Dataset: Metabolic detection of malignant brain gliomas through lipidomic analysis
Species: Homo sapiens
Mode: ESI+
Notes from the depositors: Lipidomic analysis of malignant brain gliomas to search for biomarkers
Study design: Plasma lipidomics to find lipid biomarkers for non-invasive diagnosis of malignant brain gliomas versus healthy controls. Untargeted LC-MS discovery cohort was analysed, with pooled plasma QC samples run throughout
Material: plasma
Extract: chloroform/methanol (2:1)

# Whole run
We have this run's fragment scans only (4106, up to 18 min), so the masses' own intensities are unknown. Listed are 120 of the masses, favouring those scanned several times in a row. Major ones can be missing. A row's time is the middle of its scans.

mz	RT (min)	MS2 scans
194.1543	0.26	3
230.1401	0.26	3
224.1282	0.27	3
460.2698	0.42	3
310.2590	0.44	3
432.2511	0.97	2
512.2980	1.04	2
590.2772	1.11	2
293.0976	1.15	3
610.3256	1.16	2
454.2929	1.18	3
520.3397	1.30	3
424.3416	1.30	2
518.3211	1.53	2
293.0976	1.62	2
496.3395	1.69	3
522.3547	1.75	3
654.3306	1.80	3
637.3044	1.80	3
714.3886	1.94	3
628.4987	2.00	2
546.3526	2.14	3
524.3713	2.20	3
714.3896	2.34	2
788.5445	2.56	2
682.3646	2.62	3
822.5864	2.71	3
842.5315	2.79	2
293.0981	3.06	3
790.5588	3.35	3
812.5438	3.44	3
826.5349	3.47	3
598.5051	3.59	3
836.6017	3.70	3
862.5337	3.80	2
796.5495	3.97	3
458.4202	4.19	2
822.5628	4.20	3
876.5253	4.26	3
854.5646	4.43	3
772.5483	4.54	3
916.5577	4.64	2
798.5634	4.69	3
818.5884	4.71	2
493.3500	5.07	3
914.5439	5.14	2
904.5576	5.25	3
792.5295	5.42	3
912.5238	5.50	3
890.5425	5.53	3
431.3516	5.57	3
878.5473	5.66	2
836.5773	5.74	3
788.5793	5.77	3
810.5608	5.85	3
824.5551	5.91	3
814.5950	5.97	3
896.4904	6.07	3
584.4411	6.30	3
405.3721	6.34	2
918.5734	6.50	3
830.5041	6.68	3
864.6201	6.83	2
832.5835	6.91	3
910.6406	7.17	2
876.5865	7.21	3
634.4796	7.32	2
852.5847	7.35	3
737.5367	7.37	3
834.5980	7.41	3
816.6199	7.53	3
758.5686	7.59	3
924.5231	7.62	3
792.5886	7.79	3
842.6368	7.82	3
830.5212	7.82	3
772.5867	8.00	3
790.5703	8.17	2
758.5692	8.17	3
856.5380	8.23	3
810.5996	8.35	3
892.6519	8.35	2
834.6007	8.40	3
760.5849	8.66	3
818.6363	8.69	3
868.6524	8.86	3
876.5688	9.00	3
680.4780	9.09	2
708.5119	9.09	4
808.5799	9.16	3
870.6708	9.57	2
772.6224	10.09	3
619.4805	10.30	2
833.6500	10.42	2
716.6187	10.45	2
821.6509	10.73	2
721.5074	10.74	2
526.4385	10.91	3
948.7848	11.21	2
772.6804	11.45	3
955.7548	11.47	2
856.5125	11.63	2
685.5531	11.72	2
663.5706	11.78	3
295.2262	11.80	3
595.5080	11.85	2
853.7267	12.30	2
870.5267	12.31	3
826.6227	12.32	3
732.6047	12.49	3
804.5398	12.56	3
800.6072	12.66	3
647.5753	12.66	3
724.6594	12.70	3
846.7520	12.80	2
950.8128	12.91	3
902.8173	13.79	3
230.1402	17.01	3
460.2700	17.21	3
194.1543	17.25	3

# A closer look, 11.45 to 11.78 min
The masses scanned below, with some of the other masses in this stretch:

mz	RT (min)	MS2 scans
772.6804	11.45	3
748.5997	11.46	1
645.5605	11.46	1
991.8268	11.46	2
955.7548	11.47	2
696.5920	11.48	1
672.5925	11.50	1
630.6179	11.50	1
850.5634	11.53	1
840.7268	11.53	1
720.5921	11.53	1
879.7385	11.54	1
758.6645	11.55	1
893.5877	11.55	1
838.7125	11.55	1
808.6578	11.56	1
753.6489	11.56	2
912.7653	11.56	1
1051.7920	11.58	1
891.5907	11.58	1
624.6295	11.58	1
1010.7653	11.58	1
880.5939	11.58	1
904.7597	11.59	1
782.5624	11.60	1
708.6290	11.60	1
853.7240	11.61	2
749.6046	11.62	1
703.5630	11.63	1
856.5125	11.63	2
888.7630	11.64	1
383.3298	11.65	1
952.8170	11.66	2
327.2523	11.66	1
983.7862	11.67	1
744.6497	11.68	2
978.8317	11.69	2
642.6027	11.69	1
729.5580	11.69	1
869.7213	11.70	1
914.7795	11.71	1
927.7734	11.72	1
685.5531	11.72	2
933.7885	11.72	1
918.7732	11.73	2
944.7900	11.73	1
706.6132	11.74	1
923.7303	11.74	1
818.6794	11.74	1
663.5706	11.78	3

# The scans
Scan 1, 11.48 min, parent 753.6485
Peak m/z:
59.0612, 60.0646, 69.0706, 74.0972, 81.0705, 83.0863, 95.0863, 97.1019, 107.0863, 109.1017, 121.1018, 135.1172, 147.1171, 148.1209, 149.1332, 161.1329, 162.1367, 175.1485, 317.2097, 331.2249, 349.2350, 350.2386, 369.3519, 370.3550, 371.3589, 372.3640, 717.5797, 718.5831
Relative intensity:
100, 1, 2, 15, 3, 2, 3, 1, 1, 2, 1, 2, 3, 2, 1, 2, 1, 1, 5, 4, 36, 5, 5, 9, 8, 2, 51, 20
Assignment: Tentative composition C48H85N2O4+. This ion alone may not settle the call. Confidence 0.84.
Peak assignments:
- 59.0612 C2H7N2+
- 74.0972 C4H12N+
- 369.3519 C27H45+

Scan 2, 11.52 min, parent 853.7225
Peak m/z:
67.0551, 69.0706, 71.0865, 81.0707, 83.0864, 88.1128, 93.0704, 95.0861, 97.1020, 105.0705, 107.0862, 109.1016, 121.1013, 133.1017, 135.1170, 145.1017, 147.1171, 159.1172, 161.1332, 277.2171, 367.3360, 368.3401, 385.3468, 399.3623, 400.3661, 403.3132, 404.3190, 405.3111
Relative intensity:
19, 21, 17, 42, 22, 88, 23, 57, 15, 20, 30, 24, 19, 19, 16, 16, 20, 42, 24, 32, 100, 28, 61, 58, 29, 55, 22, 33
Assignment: Tentative composition C53H98NaO6+. A better scan would help confirm this. Confidence 0.79.
Peak assignments:
- 67.0551 C5H7+
- 69.0706 C5H9+
- 71.0865 C5H11+
- 81.0707 C6H9+
- 83.0864 C6H11+
- 93.0704 C7H9+
- 95.0861 C7H11+
- 97.1020 C7H13+
- 105.0705 C8H9+
- 107.0862 C8H11+
- 109.1016 C8H13+
- 121.1013 C9H13+
- 133.1017 C10H13+
- 135.1170 C10H15+
- 145.1017 C11H13+
- 147.1171 C11H15+
- 159.1172 C12H15+
- 161.1332 C12H17+
- 277.2171 C18H29O2+

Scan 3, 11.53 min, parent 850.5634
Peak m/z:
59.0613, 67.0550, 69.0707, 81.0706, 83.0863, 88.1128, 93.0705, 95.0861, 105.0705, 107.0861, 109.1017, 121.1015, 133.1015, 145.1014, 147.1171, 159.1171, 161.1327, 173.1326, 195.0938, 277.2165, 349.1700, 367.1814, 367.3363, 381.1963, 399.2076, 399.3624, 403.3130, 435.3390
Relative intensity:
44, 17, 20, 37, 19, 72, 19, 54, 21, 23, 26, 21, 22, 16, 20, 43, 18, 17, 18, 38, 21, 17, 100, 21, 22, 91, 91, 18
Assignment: Low-mass fragments fit 173.1326 C13H17+, 161.1327 C12H17+, 159.1171 C12H15+, 147.1171 C11H15+, 145.1014 C11H13+, 133.1015 C10H13+, 121.1015 C9H13+, 109.1017 C8H13+, 107.0861 C8H11+, 105.0705 C8H9+, 95.0861 C7H11+, 93.0705 C7H9+, 88.1128 C5H14N+, 83.0863 C6H11+, 81.0706 C6H9+, 69.0707 C5H9+, 67.0550 C5H7+, 59.0613 C2H7N2+. Formula: undetermined. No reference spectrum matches.

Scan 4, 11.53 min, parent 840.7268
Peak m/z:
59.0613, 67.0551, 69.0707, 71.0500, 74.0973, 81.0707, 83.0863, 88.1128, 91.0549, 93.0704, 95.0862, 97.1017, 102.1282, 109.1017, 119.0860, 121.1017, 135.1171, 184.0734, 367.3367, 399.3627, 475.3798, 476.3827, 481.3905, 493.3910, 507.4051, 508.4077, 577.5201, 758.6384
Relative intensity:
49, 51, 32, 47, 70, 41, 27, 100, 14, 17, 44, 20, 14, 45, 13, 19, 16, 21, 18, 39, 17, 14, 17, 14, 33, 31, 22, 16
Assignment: Low-mass fragments fit 135.1171 C10H15+, 121.1017 C9H13+, 119.0860 C9H11+, 109.1017 C8H13+, 102.1282 C6H16N+, 97.1017 C7H13+, 95.0862 C7H11+, 93.0704 C7H9+, 91.0549 C7H7+, 88.1128 C5H14N+, 83.0863 C6H11+, 81.0707 C6H9+, 74.0973 C4H12N+, 71.0500 C4H7O+, 69.0707 C5H9+, 67.0551 C5H7+, 59.0613 C2H7N2+. Formula: undetermined. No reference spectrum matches.

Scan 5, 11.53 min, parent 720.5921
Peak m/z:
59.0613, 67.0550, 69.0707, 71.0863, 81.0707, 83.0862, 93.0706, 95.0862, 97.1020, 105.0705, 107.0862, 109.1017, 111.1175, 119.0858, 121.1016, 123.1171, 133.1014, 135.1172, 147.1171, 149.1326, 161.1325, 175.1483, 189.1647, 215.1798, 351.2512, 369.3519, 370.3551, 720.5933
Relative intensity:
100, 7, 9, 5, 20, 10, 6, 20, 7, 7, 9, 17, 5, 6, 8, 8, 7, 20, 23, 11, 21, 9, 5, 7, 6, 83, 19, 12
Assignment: Tentative composition C47H78NO4+. The call may need more than this one scan. Confidence 0.68.
Ranked candidates for C47H74O4 [M+NH4]+:
- CCCCCC(O)C=CC1C(=O)C=CC1CC=CCCCC(=O)OC1CCC2(C)C(=CCC3C2CCC2(C)C(C(C)CCCC(C)C)CCC32)C1: 0.47
- none of these: 0.53
Peak assignments:
- 67.0550 C5H7+
- 69.0707 C5H9+
- 71.0863 C5H11+
- 81.0707 C6H9+
- 83.0862 C6H11+
- 93.0706 C7H9+
- 95.0862 C7H11+
- 97.1020 C7H13+
- 105.0705 C8H9+
- 107.0862 C8H11+
- 109.1017 C8H13+
- 111.1175 C8H15+
- 119.0858 C9H11+
- 121.1016 C9H13+
- 123.1171 C9H15+
- 133.1014 C10H13+
- 135.1172 C10H15+
- 147.1171 C11H15+
- 149.1326 C11H17+
- 161.1325 C12H17+
- 175.1483 C13H19+
- 189.1647 C14H21+
- 215.1798 C16H23+
- 369.3519 C27H45+
- 720.5933 C47H78NO4+ (precursor)

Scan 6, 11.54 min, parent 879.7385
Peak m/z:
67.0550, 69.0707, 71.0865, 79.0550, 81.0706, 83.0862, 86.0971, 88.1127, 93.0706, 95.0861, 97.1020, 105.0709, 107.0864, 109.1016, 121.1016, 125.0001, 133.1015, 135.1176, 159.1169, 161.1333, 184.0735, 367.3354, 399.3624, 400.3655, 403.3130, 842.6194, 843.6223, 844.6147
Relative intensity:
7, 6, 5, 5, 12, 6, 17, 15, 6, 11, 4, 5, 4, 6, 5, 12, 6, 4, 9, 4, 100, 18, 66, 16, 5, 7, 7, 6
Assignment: Low-mass fragments fit 159.1169 C12H15+, 133.1015 C10H13+, 121.1016 C9H13+, 109.1016 C8H13+, 95.0861 C7H11+, 93.0706 C7H9+, 88.1127 C5H14N+, 86.0971 C5H12N+, 83.0862 C6H11+, 81.0706 C6H9+, 71.0865 C5H11+, 69.0707 C5H9+, 67.0550 C5H7+. Formula: undetermined. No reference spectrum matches.

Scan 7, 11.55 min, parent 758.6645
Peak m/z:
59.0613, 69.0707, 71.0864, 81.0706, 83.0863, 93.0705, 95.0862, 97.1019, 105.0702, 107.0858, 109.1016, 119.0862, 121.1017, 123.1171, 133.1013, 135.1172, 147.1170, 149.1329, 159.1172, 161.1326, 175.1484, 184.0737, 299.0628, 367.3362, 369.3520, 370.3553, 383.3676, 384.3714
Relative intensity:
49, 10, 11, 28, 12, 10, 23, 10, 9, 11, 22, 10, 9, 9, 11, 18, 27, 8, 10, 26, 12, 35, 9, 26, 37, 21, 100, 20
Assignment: Low-mass fragments fit 161.1326 C12H17+, 159.1172 C12H15+, 149.1329 C11H17+, 147.1170 C11H15+, 135.1172 C10H15+, 133.1013 C10H13+, 123.1171 C9H15+, 121.1017 C9H13+, 119.0862 C9H11+, 109.1016 C8H13+, 107.0858 C8H11+, 105.0702 C8H9+, 97.1019 C7H13+, 95.0862 C7H11+, 93.0705 C7H9+, 83.0863 C6H11+, 81.0706 C6H9+, 71.0864 C5H11+, 69.0707 C5H9+, 59.0613 C2H7N2+. Formula: undetermined. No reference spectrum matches.

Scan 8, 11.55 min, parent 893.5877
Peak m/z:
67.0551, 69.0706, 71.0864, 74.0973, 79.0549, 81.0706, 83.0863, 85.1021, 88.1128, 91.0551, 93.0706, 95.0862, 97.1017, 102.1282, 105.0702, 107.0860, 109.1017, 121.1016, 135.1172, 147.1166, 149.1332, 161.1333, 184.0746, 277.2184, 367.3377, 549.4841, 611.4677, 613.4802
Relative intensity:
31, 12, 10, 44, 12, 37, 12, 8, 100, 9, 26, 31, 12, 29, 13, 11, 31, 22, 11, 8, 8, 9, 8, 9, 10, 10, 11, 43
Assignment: Low-mass fragments fit 161.1333 C12H17+, 149.1332 C11H17+, 147.1166 C11H15+, 135.1172 C10H15+, 121.1016 C9H13+, 109.1017 C8H13+, 107.0860 C8H11+, 105.0702 C8H9+, 102.1282 C6H16N+, 97.1017 C7H13+, 95.0862 C7H11+, 93.0706 C7H9+, 91.0551 C7H7+, 88.1128 C5H14N+, 85.1021 C6H13+, 83.0863 C6H11+, 81.0706 C6H9+, 79.0549 C6H7+, 74.0973 C4H12N+, 71.0864 C5H11+, 69.0706 C5H9+, 67.0551 C5H7+. Formula: undetermined. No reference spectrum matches.

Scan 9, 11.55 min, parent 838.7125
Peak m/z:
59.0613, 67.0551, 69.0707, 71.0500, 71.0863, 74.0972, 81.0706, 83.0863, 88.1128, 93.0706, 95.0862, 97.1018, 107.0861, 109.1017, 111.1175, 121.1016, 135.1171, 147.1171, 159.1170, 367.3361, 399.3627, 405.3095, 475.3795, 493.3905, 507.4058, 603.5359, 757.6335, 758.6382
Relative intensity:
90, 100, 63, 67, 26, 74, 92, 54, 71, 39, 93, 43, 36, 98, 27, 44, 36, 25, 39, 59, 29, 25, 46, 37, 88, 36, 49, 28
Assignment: Composition C50H96NO8+; not identified further. Confidence 0.92. Class: Glycerolipids.
Peak assignments:
- 67.0551 C5H7+
- 69.0707 C5H9+
- 71.0500 C4H7O+
- 71.0863 C5H11+
- 81.0706 C6H9+
- 83.0863 C6H11+
- 93.0706 C7H9+
- 95.0862 C7H11+
- 97.1018 C7H13+
- 107.0861 C8H11+
- 109.1017 C8H13+
- 111.1175 C8H15+
- 121.1016 C9H13+
- 135.1171 C10H15+
- 147.1171 C11H15+
- 159.1170 C12H15+
- 367.3361 C27H43+
- 399.3627 C28H47O+
- 493.3905 C30H53O5+
- 507.4058 C31H55O5+
- 603.5359 C39H71O4+
- 757.6335 C48H85O6+

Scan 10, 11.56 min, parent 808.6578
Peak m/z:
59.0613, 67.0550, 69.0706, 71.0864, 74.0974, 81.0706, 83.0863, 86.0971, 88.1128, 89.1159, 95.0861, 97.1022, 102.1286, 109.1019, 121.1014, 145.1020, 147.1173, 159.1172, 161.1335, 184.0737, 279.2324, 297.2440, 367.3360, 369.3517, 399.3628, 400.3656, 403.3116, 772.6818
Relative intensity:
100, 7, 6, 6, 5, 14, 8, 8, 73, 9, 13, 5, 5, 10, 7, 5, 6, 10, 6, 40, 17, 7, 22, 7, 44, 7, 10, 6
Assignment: Low-mass fragments fit 161.1335 C12H17+, 159.1172 C12H15+, 147.1173 C11H15+, 145.1020 C11H13+, 121.1014 C9H13+, 109.1019 C8H13+, 95.0861 C7H11+, 88.1128 C5H14N+, 86.0971 C5H12N+, 83.0863 C6H11+, 81.0706 C6H9+, 71.0864 C5H11+, 69.0706 C5H9+, 67.0550 C5H7+, 59.0613 C2H7N2+. Formula: undetermined. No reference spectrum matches.

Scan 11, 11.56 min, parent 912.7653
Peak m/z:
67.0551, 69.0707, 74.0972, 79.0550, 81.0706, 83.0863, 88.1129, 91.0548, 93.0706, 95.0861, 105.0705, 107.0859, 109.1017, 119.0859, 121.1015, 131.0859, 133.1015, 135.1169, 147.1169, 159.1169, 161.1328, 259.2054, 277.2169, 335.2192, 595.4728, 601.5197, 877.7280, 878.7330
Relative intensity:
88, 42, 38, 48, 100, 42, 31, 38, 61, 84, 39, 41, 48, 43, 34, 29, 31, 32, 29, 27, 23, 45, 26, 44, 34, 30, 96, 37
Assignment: Composition C57H102NO7+; not identified further. Confidence 0.93. Class: Glycerolipids.
Peak assignments:
- 67.0551 C5H7+
- 69.0707 C5H9+
- 79.0550 C6H7+
- 81.0706 C6H9+
- 83.0863 C6H11+
- 91.0548 C7H7+
- 93.0706 C7H9+
- 95.0861 C7H11+
- 105.0705 C8H9+
- 107.0859 C8H11+
- 109.1017 C8H13+
- 119.0859 C9H11+
- 121.1015 C9H13+
- 131.0859 C10H11+
- 133.1015 C10H13+
- 135.1169 C10H15+
- 147.1169 C11H15+
- 159.1169 C12H15+
- 161.1328 C12H17+
- 259.2054 C18H27O+
- 277.2169 C18H29O2+
- 595.4728 C39H63O4+
- 601.5197 C39H69O4+
- 877.7280 C57H97O6+ loss of H2O + NH3

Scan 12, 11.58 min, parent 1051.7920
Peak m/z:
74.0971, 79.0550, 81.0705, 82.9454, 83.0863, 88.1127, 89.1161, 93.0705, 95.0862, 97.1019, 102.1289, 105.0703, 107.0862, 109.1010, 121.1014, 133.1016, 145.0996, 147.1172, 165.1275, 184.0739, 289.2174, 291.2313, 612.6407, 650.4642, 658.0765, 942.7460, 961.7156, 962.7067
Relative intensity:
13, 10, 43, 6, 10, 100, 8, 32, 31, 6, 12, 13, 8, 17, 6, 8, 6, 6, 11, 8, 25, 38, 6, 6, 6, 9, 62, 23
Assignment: Low-mass fragments fit 147.1172 C11H15+, 133.1016 C10H13+, 121.1014 C9H13+, 109.1010 C8H13+, 107.0862 C8H11+, 105.0703 C8H9+, 102.1289 C6H16N+, 97.1019 C7H13+, 95.0862 C7H11+, 93.0705 C7H9+, 88.1127 C5H14N+, 83.0863 C6H11+, 81.0705 C6H9+, 79.0550 C6H7+, 74.0971 C4H12N+. Formula: undetermined. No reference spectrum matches.

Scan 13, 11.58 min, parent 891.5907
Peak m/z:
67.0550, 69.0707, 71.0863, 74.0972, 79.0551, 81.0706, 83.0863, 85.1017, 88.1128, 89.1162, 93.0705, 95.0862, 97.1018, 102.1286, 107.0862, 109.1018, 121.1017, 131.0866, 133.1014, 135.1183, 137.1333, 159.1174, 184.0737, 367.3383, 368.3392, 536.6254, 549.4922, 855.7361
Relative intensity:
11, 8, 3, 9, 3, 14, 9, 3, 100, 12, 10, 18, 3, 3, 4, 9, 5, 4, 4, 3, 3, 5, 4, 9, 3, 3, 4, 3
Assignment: Low-mass fragments fit 109.1018 C8H13+, 95.0862 C7H11+, 93.0705 C7H9+, 88.1128 C5H14N+, 83.0863 C6H11+, 81.0706 C6H9+, 74.0972 C4H12N+, 69.0707 C5H9+, 67.0550 C5H7+. Formula: undetermined. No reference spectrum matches.

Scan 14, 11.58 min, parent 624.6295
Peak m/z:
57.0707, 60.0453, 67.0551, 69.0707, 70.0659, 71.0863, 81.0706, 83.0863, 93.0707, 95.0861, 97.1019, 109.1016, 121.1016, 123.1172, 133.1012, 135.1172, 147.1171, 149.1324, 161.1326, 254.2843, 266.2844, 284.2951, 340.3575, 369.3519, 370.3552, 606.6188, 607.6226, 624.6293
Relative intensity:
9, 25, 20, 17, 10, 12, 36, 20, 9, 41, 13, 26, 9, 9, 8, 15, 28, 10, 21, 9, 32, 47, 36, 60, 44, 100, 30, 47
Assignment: A weak lead: Cer 40:0;O2, C40H81NO3, [M+H]+. Confidence 0.62.
Peak assignments:
- 57.0707 C4H9+
- 60.0453 C2H6NO+
- 67.0551 C5H7+
- 69.0707 C5H9+
- 70.0659 C4H8N+
- 71.0863 C5H11+
- 81.0706 C6H9+
- 83.0863 C6H11+
- 93.0707 C7H9+
- 95.0861 C7H11+
- 97.1019 C7H13+
- 109.1016 C8H13+
- 121.1016 C9H13+
- 123.1172 C9H15+
- 133.1012 C10H13+
- 135.1172 C10H15+
- 147.1171 C11H15+
- 149.1324 C11H17+
- 161.1326 C12H17+
- 254.2843 C17H36N+
- 266.2844 C18H36N+
- 284.2951 C18H38NO+
- 340.3575 C22H46NO+
- 606.6188 C40H80NO2+ loss of H2O
- 624.6293 C40H82NO3+ (precursor)

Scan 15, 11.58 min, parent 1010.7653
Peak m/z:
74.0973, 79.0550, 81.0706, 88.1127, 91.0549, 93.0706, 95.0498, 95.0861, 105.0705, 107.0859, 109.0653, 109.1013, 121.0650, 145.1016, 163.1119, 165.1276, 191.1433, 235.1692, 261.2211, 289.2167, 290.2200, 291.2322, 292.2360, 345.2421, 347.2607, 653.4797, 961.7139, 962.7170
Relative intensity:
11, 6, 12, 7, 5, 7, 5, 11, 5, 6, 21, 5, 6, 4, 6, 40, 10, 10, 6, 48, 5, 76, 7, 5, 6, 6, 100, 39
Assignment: Tentative composition C61H104NO10+. Confidence 0.59.
Peak assignments:
- 79.0550 C6H7+
- 81.0706 C6H9+
- 91.0549 C7H7+
- 93.0706 C7H9+
- 95.0498 C6H7O+
- 95.0861 C7H11+
- 105.0705 C8H9+
- 107.0859 C8H11+
- 109.0653 C7H9O+
- 109.1013 C8H13+
- 121.0650 C8H9O+
- 145.1016 C11H13+
- 163.1119 C11H15O+
- 165.1276 C11H17O+
- 191.1433 C13H19O+
- 235.1692 C15H23O2+
- 261.2211 C18H29O+
- 289.2167 C19H29O2+
- 291.2322 C19H31O2+
- 345.2421 C22H33O3+
- 347.2607 C22H35O3+
- 653.4797 C41H65O6+
- 961.7139 C60H97O9+

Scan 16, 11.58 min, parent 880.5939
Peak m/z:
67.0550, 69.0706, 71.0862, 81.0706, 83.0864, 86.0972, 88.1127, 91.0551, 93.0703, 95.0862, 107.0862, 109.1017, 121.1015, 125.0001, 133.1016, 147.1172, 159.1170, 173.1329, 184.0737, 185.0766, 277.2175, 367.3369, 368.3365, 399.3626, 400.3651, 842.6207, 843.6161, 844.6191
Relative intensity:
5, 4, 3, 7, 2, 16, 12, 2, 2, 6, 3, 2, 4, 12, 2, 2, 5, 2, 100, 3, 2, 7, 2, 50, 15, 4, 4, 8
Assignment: Low-mass fragments fit 159.1170 C12H15+, 95.0862 C7H11+, 88.1127 C5H14N+, 86.0972 C5H12N+, 81.0706 C6H9+. Formula: undetermined. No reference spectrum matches.

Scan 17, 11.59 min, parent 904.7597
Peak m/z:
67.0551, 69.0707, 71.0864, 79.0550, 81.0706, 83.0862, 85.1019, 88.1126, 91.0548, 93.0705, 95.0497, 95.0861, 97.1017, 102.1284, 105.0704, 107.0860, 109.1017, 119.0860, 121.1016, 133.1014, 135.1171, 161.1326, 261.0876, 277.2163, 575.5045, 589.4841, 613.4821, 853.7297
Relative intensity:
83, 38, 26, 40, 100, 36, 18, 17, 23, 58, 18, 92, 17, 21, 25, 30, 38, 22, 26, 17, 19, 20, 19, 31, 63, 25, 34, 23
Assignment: Composition C55H102NO8+; not identified further. Confidence 0.96.
Peak assignments:
- 67.0551 C5H7+
- 69.0707 C5H9+
- 71.0864 C5H11+
- 79.0550 C6H7+
- 81.0706 C6H9+
- 83.0862 C6H11+
- 85.1019 C6H13+
- 91.0548 C7H7+
- 93.0705 C7H9+
- 95.0497 C6H7O+
- 95.0861 C7H11+
- 97.1017 C7H13+
- 105.0704 C8H9+
- 107.0860 C8H11+
- 109.1017 C8H13+
- 119.0860 C9H11+
- 121.1016 C9H13+
- 133.1014 C10H13+
- 135.1171 C10H15+
- 161.1326 C12H17+
- 277.2163 C18H29O2+
- 575.5045 C37H67O4+
- 589.4841 C37H65O5+

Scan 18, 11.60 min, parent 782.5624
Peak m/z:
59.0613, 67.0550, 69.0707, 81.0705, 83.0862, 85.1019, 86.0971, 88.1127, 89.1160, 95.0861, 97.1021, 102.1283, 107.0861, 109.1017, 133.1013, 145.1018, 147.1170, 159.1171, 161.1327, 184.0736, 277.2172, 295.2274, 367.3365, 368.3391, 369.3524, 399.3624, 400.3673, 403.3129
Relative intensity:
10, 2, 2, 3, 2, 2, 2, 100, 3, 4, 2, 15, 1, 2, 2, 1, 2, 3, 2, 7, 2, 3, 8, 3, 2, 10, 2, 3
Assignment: Low-mass fragments fit 102.1283 C6H16N+, 88.1127 C5H14N+, 59.0613 C2H7N2+. Formula: undetermined. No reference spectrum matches.

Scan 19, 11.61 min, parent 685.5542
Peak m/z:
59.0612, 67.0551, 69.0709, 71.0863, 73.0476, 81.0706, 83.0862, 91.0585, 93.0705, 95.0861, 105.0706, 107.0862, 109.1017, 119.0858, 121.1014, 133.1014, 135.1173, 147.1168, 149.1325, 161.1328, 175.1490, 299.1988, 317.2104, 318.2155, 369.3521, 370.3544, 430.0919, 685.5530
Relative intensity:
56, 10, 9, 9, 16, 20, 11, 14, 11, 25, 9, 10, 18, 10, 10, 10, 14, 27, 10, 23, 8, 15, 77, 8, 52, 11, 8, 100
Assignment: Tentative composition C45H74NaO3+. This ion alone may not settle the call. Confidence 0.82.
Peak assignments:
- 67.0551 C5H7+
- 69.0709 C5H9+
- 71.0863 C5H11+
- 81.0706 C6H9+
- 83.0862 C6H11+
- 93.0705 C7H9+
- 95.0861 C7H11+
- 105.0706 C8H9+
- 107.0862 C8H11+
- 109.1017 C8H13+
- 119.0858 C9H11+
- 121.1014 C9H13+
- 133.1014 C10H13+
- 135.1173 C10H15+
- 147.1168 C11H15+
- 149.1325 C11H17+
- 161.1328 C12H17+
- 175.1490 C13H19+
- 299.1988 C18H28NaO2+
- 685.5530 C45H74NaO3+ (precursor)

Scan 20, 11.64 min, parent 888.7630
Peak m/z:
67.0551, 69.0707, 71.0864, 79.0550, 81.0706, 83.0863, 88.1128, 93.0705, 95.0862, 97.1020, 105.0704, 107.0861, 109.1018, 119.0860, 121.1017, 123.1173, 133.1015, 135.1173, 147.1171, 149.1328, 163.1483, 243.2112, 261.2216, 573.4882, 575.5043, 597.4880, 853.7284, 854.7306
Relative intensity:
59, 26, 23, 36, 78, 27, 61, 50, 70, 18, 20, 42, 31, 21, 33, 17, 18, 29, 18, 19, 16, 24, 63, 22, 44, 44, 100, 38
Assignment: Composition C55H102NO7+; not identified further. Confidence 0.97.
Peak assignments:
- 67.0551 C5H7+
- 69.0707 C5H9+
- 71.0864 C5H11+
- 79.0550 C6H7+
- 81.0706 C6H9+
- 83.0863 C6H11+
- 93.0705 C7H9+
- 95.0862 C7H11+
- 97.1020 C7H13+
- 105.0704 C8H9+
- 107.0861 C8H11+
- 109.1018 C8H13+
- 119.0860 C9H11+
- 121.1017 C9H13+
- 123.1173 C9H15+
- 133.1015 C10H13+
- 135.1173 C10H15+
- 147.1171 C11H15+
- 149.1328 C11H17+
- 163.1483 C12H19+
- 243.2112 C18H27+
- 261.2216 C18H29O+
- 573.4882 C37H65O4+
- 575.5043 C37H67O4+
- 853.7284 C55H97O6+ loss of H2O + NH3

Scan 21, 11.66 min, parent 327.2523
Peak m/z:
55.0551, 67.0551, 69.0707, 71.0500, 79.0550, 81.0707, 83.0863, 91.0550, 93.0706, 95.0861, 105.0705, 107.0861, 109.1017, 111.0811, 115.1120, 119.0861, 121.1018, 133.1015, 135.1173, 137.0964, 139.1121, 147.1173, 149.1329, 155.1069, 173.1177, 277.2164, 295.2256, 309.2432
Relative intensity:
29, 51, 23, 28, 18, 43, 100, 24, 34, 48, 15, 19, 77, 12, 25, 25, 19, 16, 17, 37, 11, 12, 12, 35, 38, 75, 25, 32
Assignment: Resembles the [M+H-H2O]+ spectrum of FA 18:1;O methyl ester (m/z 295.2632); the precursor differs by +O2. That gives C19H35O4+. The formula is firmer than the structure.
Peak assignments:
- 55.0551 C4H7+
- 67.0551 C5H7+
- 69.0707 C5H9+
- 79.0550 C6H7+
- 81.0707 C6H9+
- 83.0863 C6H11+
- 91.0550 C7H7+
- 93.0706 C7H9+
- 95.0861 C7H11+
- 105.0705 C8H9+
- 107.0861 C8H11+
- 109.1017 C8H13+
- 111.0811 C7H11O+
- 119.0861 C9H11+
- 121.1018 C9H13+
- 133.1015 C10H13+
- 135.1173 C10H15+
- 137.0964 C9H13O+
- 139.1121 C9H15O+
- 147.1173 C11H15+
- 149.1329 C11H17+
- 155.1069 C9H15O2+
- 277.2164 C18H29O2+

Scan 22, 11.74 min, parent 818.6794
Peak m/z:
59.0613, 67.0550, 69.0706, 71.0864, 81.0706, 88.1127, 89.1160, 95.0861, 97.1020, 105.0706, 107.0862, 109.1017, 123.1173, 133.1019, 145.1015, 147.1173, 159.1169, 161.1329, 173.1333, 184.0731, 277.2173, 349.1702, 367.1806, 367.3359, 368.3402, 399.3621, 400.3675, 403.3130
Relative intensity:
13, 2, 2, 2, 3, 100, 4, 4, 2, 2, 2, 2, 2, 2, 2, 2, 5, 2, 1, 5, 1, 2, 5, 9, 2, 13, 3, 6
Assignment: Low-mass fragments fit 159.1169 C12H15+, 88.1127 C5H14N+, 59.0613 C2H7N2+. Formula: undetermined. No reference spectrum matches.

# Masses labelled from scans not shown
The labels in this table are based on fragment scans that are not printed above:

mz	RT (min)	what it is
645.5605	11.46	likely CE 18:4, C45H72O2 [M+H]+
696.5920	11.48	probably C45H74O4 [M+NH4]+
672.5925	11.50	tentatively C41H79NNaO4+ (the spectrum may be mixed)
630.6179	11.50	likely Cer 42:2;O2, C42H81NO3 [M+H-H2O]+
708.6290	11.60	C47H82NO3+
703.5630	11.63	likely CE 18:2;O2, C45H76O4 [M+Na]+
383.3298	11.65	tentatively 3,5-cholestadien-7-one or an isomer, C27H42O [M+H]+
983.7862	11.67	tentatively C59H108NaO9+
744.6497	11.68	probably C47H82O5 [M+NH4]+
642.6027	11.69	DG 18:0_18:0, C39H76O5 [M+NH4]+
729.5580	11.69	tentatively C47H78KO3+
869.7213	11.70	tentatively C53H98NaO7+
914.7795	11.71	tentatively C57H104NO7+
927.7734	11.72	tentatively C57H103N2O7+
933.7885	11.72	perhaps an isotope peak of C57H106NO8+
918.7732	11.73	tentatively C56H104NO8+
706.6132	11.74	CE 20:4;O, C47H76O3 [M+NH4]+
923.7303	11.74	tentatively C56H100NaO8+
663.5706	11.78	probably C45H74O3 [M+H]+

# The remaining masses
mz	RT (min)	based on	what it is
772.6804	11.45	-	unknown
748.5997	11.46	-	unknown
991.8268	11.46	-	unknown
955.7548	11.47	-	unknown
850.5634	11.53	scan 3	unknown
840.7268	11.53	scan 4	unknown
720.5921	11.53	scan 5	tentatively C47H78NO4+
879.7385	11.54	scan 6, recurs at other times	unknown (perhaps background, or a peak's tail)
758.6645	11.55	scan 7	unknown
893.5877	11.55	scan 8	unknown
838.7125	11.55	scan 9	C50H96NO8+
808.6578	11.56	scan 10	unknown
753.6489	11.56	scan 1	tentatively C48H85N2O4+
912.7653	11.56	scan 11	C57H102NO7+
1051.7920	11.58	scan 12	unknown
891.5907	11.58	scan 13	unknown
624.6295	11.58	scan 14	tentatively Cer 40:0;O2, C40H81NO3 [M+H]+
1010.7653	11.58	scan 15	tentatively C61H104NO10+
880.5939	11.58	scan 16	unknown
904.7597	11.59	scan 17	C55H102NO8+
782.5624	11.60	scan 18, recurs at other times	unknown (perhaps background, or a peak's tail)
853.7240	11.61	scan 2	tentatively C53H98NaO6+
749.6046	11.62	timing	probably [M+Na]+ of the molecule that gives 744.6497 (C47H82O5)
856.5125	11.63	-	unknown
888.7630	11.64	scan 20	C55H102NO7+
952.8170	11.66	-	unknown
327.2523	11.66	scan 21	C19H35O4+
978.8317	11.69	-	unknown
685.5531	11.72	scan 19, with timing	probably [M+Na]+ of the molecule that gives 663.5706 (C45H74O3)
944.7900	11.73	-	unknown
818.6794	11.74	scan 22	unknown

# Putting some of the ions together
- At 11.68 min, 2 masses probably come from one molecule, C47H82O5: 744.6497 [M+NH4]+ and 749.6046 [M+Na]+.
- At 11.78 min, 2 masses probably come from one molecule, C45H74O3: 663.5706 [M+H]+ and 685.5531 [M+Na]+.